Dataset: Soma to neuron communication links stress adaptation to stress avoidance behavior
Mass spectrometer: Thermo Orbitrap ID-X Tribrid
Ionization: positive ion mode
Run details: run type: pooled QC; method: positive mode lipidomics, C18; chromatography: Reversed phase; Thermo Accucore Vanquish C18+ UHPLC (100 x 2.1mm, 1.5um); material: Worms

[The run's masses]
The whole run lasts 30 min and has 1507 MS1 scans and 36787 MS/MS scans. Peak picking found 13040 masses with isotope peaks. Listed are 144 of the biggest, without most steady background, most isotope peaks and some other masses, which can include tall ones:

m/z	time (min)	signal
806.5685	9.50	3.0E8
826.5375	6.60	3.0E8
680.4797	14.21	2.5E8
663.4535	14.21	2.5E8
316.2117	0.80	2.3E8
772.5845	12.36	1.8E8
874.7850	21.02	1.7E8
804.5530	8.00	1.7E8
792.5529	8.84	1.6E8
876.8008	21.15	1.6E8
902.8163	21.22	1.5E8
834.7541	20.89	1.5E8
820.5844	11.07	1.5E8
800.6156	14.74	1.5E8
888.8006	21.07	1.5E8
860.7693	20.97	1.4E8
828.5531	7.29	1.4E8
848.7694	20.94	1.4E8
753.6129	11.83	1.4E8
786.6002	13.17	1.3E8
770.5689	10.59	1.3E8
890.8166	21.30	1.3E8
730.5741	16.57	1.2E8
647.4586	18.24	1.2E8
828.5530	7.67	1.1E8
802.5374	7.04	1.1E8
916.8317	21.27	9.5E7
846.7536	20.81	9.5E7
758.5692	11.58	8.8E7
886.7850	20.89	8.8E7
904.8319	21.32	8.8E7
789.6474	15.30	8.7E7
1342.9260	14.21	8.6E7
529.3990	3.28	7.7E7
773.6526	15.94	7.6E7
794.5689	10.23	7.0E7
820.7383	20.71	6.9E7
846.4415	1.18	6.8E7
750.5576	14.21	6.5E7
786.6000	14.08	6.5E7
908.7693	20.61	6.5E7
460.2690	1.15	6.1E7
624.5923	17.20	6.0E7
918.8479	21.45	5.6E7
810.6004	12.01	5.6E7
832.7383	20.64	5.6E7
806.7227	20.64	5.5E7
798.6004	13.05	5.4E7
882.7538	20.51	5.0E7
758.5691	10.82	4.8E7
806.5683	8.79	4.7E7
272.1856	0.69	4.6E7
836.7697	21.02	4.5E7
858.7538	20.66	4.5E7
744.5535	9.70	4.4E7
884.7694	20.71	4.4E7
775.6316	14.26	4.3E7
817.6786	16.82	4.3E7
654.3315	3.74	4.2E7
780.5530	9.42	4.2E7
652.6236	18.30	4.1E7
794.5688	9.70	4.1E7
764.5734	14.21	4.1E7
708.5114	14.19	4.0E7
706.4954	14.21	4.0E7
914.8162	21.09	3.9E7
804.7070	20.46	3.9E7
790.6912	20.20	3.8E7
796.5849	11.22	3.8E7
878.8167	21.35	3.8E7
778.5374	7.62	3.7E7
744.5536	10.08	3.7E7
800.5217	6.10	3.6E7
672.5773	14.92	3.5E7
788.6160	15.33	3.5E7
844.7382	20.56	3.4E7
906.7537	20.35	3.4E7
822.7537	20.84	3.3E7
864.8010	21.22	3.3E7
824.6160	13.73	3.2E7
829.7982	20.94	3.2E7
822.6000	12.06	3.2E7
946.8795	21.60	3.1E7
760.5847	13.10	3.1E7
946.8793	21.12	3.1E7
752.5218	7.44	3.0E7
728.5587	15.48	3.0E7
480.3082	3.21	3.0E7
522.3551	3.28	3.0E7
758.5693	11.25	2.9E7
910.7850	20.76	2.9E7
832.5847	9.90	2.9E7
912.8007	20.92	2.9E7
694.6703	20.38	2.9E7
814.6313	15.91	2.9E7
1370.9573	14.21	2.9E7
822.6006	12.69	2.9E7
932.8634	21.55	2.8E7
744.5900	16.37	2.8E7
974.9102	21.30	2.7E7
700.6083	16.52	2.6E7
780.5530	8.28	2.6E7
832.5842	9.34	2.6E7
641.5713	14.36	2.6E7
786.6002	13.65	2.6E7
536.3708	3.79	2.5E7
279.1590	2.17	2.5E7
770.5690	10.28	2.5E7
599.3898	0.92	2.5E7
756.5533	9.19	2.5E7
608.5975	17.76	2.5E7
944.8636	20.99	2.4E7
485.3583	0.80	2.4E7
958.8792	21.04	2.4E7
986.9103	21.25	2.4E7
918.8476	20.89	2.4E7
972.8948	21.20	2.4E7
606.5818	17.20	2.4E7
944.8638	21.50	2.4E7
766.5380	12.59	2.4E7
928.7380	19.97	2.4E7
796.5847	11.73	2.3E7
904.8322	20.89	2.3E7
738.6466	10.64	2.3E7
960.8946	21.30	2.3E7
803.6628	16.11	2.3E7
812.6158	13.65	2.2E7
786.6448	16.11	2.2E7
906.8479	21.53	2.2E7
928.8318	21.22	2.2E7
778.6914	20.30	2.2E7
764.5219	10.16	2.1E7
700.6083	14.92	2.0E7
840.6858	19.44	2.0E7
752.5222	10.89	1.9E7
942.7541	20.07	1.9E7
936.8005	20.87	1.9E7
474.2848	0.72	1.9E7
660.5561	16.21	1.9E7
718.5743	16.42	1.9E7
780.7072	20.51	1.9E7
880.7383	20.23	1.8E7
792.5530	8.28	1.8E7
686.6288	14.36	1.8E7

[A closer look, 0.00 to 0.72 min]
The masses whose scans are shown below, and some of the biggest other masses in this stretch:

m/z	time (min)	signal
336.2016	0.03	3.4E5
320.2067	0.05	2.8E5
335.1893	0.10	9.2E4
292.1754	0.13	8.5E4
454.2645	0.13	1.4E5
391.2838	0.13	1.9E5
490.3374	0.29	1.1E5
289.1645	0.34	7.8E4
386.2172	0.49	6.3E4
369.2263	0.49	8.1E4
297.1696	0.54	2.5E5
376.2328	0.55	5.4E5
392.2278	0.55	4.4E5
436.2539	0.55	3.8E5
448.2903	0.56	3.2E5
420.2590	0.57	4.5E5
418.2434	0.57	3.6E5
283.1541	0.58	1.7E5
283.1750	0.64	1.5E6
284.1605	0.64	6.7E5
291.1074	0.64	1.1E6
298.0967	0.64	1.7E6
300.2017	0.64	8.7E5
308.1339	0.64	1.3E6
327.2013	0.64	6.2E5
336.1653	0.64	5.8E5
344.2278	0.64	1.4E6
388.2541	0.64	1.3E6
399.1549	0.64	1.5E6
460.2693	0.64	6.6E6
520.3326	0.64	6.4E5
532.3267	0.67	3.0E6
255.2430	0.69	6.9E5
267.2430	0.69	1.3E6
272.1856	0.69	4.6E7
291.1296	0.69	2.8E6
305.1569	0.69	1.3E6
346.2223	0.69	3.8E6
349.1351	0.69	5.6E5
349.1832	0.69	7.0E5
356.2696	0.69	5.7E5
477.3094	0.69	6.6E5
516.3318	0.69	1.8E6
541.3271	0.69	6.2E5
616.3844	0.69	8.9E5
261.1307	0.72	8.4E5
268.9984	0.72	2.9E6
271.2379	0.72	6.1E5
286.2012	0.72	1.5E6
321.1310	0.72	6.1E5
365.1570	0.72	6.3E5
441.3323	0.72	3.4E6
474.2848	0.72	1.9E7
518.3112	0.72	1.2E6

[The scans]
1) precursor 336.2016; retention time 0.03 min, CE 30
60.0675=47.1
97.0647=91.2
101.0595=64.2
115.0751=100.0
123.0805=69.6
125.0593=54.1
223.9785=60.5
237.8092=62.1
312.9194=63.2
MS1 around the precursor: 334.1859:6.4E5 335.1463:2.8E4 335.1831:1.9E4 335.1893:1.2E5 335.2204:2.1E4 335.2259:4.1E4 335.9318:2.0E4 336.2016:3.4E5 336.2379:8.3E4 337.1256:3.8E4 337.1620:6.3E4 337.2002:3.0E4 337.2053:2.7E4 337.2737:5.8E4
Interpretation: Likely formula C15H26O7 ([M+NH4]+, ion C15H30NO7+). A better scan would help confirm this. Estimated probability 0.70.
Peaks: 97.0647 = C6H9O+; 101.0595 = C5H9O2+; 115.0751 = C6H11O2+; 123.0805 = C8H11O+; 125.0593 = C7H9O2+

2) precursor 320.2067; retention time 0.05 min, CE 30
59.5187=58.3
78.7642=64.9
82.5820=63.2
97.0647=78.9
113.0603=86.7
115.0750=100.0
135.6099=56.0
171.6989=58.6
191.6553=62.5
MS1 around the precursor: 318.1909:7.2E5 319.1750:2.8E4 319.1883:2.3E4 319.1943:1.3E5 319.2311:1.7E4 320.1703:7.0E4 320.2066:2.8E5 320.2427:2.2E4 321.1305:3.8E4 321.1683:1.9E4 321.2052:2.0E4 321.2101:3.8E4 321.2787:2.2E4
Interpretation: Ion formula C15H30NO6+; adduct and structure open. Some main peaks are unassigned, so the spectrum may be mixed.

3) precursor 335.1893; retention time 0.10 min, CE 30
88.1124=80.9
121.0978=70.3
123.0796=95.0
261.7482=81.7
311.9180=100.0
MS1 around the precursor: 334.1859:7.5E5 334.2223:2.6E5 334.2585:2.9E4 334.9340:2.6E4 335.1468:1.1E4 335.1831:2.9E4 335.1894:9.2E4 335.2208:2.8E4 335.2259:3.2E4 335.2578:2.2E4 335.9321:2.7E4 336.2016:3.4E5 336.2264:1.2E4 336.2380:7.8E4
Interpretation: Ion formula C15H28NO7+; adduct and structure open. What was isolated is the M+1 isotope of that ion. The spectrum may be mixed.

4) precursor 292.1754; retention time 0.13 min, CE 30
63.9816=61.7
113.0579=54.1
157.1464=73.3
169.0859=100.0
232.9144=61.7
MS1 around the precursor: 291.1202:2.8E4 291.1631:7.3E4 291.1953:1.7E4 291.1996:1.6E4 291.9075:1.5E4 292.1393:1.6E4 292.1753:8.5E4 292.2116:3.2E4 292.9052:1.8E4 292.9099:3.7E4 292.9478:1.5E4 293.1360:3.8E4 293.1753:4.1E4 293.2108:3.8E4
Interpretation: Tentative composition C13H26NO6+. Another ion of the same compound would help confirm this. Some main peaks are unassigned, so the spectrum may be mixed. The spectrum may be mixed.

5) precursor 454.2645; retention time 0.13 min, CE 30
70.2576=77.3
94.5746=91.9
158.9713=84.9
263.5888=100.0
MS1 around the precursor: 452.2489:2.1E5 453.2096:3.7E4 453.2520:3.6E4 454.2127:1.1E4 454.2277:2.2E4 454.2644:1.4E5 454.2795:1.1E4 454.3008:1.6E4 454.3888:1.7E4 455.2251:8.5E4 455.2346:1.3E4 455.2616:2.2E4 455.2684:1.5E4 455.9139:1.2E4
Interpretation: Tentative composition C20H40NO10+. Another ion of the same compound would help confirm this. Some main peaks are unassigned, so the spectrum may be mixed.

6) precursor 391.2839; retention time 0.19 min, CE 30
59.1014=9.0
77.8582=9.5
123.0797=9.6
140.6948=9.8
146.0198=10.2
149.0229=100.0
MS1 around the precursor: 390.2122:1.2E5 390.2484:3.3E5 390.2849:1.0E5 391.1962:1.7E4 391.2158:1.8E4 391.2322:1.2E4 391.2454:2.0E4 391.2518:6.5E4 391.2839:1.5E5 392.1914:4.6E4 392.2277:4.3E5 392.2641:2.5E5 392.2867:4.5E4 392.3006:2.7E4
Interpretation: Likely formula C24H38O4 ([M+H]+, ion C24H39O4+). Estimated probability 0.73. Class: Benzene and substituted derivatives.
Ranked candidates for C24H38O4 [M+H]+: Diisooctyl phthalate, CC(C)CCCCCOC(=O)c1ccccc1C(=O)OCCCCCC(C)C: 0.07; Dioctyl Phthalate, CCCCCCCCOC(=O)c1ccccc1C(=O)OCCCCCCCC: 0.05; not listed: 0.88
Peaks: 123.0797 = C8H11O+; 149.0229 = C8H5O3+

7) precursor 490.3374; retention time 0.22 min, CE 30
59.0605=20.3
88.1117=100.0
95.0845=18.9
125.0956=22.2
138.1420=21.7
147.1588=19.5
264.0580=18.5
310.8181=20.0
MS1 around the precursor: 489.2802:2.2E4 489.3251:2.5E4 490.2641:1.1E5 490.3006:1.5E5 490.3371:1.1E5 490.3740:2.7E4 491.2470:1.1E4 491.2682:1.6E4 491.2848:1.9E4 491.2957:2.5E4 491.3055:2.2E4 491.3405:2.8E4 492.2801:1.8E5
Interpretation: By mass alone: 125.0956 C8H13O+, 88.1117 C5H14N+, 59.0605 C2H7N2+. The spectrum may be mixed.

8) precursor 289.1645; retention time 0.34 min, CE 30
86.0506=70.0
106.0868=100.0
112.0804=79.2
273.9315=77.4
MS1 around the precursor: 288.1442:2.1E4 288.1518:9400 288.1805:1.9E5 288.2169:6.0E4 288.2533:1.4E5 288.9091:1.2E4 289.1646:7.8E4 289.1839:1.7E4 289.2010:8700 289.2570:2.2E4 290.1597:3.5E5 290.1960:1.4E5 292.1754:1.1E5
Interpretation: Tentative composition C14H25O6+. Another ion of the same compound would help confirm this. Some main peaks are unassigned, so the spectrum may be mixed.

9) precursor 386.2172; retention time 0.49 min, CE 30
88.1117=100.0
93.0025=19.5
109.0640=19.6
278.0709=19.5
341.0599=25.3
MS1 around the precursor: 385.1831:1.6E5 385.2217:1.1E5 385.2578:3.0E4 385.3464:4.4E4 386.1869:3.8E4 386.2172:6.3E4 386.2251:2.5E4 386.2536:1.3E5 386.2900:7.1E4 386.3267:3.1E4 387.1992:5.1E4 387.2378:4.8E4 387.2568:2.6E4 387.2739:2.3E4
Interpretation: Tentative composition C19H32NO7+. Estimated probability 0.54. The spectrum may be mixed.
Peaks: 88.1117 = C5H14N+; 109.0640 = C7H9O+

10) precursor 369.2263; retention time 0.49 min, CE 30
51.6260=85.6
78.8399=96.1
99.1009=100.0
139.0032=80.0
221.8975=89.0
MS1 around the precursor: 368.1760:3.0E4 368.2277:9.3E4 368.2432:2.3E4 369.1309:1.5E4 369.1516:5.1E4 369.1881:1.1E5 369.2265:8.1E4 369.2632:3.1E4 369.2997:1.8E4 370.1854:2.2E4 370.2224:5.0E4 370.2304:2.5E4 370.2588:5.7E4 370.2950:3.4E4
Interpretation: Tentative composition C20H33O6+. A better scan would help confirm this. Some main peaks are unassigned, so the spectrum may be mixed. The spectrum may be mixed.

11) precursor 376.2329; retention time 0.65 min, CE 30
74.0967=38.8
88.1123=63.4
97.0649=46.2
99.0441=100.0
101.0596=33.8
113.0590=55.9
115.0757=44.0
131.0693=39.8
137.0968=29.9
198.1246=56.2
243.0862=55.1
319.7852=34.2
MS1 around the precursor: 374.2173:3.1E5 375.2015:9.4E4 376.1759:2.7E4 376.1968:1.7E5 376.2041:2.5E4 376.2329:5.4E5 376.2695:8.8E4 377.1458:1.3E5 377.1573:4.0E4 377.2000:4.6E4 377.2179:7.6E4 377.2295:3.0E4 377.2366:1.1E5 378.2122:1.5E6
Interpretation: Tentative composition C18H34NO7+. A better scan would help confirm this. Estimated probability 0.88.
Peaks: 74.0967 = C4H12N+; 88.1123 = C5H14N+; 97.0649 = C6H9O+; 99.0441 = C5H7O2+; 101.0596 = C5H9O2+; 113.0590 = C6H9O2+; 115.0757 = C6H11O2+; 131.0693 = C6H11O3+

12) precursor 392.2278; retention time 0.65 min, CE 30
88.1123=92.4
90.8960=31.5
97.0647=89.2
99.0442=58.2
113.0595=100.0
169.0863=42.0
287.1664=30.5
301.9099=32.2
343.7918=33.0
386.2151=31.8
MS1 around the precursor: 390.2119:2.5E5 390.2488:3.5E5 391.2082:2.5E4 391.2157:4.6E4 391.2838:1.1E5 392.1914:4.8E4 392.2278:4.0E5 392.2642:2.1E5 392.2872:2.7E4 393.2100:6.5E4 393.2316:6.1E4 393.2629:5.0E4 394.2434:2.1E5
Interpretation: Ion formula C18H34NO8+; adduct and structure open. A better scan would help confirm this. Estimated probability 0.97.
Peaks: 97.0647 = C6H9O+; 99.0442 = C5H7O2+; 113.0595 = C6H9O2+; 169.0863 = C9H13O3+

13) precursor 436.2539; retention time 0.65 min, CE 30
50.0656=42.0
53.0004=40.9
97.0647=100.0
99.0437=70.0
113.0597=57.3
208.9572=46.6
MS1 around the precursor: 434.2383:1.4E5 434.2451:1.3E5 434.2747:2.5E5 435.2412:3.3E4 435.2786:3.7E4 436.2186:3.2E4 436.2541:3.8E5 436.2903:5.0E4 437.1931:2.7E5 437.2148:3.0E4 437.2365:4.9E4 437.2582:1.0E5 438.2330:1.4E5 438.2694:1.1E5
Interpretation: Tentative composition C20H38NO9+. A better scan would help confirm this. Estimated probability 0.87.
Peaks: 97.0647 = C6H9O+; 99.0437 = C5H7O2+; 113.0597 = C6H9O2+

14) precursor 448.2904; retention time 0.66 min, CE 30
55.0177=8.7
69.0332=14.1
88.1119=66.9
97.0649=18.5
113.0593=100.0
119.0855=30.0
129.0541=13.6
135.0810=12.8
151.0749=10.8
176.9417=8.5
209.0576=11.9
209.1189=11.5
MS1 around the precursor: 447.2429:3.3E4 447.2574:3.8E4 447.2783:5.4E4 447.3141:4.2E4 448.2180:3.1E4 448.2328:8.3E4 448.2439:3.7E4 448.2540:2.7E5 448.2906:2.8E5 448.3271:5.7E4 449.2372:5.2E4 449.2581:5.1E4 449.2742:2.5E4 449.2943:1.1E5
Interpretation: Tentative formulas, best first: C22H42NO8+ 0.88. Assuming C22H42NO8+: assigned product ions: 151.0749 C9H11O2+, 135.0810 C9H11O+, 129.0541 C6H9O3+, 119.0855 C9H11+, 113.0593 C6H9O2+, 97.0649 C6H9O+, 69.0332 C4H5O+, 55.0177 C3H3O+. The spectrum may be mixed.

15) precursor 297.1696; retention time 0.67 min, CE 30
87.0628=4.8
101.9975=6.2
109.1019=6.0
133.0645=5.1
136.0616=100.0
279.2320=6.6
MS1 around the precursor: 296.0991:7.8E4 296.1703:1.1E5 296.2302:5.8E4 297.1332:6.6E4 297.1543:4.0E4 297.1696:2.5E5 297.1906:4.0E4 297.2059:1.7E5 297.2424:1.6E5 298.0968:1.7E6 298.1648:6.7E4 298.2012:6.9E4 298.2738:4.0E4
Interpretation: Tentative composition C16H25O5+. Another ion of the same compound would help confirm this. Some main peaks are unassigned, so the spectrum may be mixed. The spectrum may be mixed.

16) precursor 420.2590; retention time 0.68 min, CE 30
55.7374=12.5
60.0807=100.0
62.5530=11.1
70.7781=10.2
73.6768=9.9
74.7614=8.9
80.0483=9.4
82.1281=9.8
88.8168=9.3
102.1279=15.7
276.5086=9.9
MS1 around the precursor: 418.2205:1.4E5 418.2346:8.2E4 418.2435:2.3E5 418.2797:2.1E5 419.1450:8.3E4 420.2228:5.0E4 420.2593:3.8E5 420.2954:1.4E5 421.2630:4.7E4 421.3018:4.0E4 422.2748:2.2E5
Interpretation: Tentative composition C20H38NO8+. A better scan would help confirm this. Estimated probability 0.89.
Peaks: 60.0807 = C3H10N+; 80.0483 = C5H6N+; 102.1279 = C6H16N+

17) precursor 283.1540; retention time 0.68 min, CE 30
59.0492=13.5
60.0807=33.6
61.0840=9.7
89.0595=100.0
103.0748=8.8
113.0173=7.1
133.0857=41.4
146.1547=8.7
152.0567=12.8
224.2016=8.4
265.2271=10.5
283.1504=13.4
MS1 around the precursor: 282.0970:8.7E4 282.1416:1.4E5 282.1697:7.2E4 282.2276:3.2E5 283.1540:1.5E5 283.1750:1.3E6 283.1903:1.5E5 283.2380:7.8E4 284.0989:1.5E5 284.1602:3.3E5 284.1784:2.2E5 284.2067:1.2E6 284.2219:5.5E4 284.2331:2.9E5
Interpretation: By mass alone: 133.0857 C6H13O3+, 103.0748 C5H11O2+, 89.0595 C4H9O2+, 60.0807 C3H10N+, 59.0492 C3H7O+. The spectrum may be mixed.

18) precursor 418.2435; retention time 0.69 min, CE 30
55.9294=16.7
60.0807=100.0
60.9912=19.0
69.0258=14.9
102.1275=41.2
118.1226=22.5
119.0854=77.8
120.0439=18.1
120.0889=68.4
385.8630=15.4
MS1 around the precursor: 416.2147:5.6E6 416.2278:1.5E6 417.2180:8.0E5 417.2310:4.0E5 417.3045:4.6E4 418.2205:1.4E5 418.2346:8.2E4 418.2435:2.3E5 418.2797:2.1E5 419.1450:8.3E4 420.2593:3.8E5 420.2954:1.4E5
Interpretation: Tentative composition C20H36NO8+. A better scan would help confirm this. Estimated probability 0.84. The spectrum may be mixed.
Peaks: 60.0807 = C3H10N+; 60.9912 = CHO3+; 102.1275 = C6H16N+; 118.1226 = C6H16NO+; 119.0854 = C9H11+; 120.0439 = C7H6NO+

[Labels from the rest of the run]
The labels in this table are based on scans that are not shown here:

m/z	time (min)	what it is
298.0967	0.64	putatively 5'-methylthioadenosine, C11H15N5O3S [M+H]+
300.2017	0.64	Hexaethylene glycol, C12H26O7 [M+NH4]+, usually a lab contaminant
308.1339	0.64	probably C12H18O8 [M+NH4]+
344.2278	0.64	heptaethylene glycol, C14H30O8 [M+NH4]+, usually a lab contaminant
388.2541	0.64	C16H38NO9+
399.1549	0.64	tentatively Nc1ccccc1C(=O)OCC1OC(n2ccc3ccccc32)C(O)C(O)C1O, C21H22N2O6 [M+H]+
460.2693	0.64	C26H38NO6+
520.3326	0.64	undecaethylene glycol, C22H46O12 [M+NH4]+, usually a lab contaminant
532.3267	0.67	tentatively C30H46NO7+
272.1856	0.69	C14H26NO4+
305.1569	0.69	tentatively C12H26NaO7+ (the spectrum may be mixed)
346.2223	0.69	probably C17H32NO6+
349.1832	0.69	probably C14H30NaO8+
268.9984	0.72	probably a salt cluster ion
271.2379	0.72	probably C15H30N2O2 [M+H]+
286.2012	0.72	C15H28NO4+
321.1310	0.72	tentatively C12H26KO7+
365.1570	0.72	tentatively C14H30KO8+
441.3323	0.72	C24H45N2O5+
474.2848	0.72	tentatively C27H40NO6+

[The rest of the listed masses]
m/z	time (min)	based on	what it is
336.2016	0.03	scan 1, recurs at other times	probably C15H26O7 [M+NH4]+ (perhaps background, or a peak's tail)
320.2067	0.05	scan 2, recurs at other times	probably C15H30NO6+ (the spectrum may be mixed) (perhaps background, or a peak's tail)
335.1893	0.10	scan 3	perhaps an isotope peak of C15H28NO7+
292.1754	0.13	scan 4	tentatively C13H26NO6+ (the spectrum may be mixed)
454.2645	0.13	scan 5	tentatively C20H40NO10+ (the spectrum may be mixed)
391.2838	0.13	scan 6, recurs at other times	probably C24H38O4 [M+H]+ (perhaps background, or a peak's tail)
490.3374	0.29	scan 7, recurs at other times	unknown (perhaps background, or a peak's tail)
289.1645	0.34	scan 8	tentatively C14H25O6+ (the spectrum may be mixed)
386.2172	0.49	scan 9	tentatively C19H32NO7+ (the spectrum may be mixed)
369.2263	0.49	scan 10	tentatively C20H33O6+ (the spectrum may be mixed)
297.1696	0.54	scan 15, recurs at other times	tentatively C16H25O5+ (the spectrum may be mixed) (perhaps background, or a peak's tail)
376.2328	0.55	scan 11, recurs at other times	tentatively C18H34NO7+ (perhaps background, or a peak's tail)
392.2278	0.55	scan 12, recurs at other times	probably C18H34NO8+ (perhaps background, or a peak's tail)
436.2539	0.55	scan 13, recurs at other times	tentatively C20H38NO9+ (perhaps background, or a peak's tail)
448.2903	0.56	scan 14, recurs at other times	unknown (perhaps background, or a peak's tail)
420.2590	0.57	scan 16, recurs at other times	tentatively C20H38NO8+ (perhaps background, or a peak's tail)
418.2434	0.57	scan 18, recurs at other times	tentatively C20H36NO8+ (the spectrum may be mixed) (perhaps background, or a peak's tail)
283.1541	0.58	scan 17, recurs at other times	unknown (perhaps background, or a peak's tail)
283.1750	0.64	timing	probably [M+H]+ of the molecule that gives 300.2017 (Hexaethylene glycol), usually a lab contaminant
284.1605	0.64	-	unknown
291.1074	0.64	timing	probably [M+H]+ of the molecule that gives 308.1339 (C12H18O8)
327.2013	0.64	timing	probably [M+H]+ of the molecule that gives 344.2278 (heptaethylene glycol), usually a lab contaminant
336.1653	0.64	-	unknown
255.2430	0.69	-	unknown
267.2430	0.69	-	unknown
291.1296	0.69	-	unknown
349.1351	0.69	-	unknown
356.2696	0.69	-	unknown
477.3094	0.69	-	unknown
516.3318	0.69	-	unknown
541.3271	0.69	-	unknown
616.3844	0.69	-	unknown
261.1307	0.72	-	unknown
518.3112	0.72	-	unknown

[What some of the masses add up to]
- At 0.64 min, 2 masses probably come from one molecule, heptaethylene glycol (C14H30O8), usually a lab contaminant: 344.2278 [M+NH4]+ and 327.2013 [M+H]+.
- At 0.64 min, 2 masses probably come from one molecule, Hexaethylene glycol (C12H26O7), usually a lab contaminant: 300.2017 [M+NH4]+ and 283.1750 [M+H]+.
- At 0.64 min, 2 masses probably come from one molecule, C12H18O8: 308.1339 [M+NH4]+ and 291.1074 [M+H]+.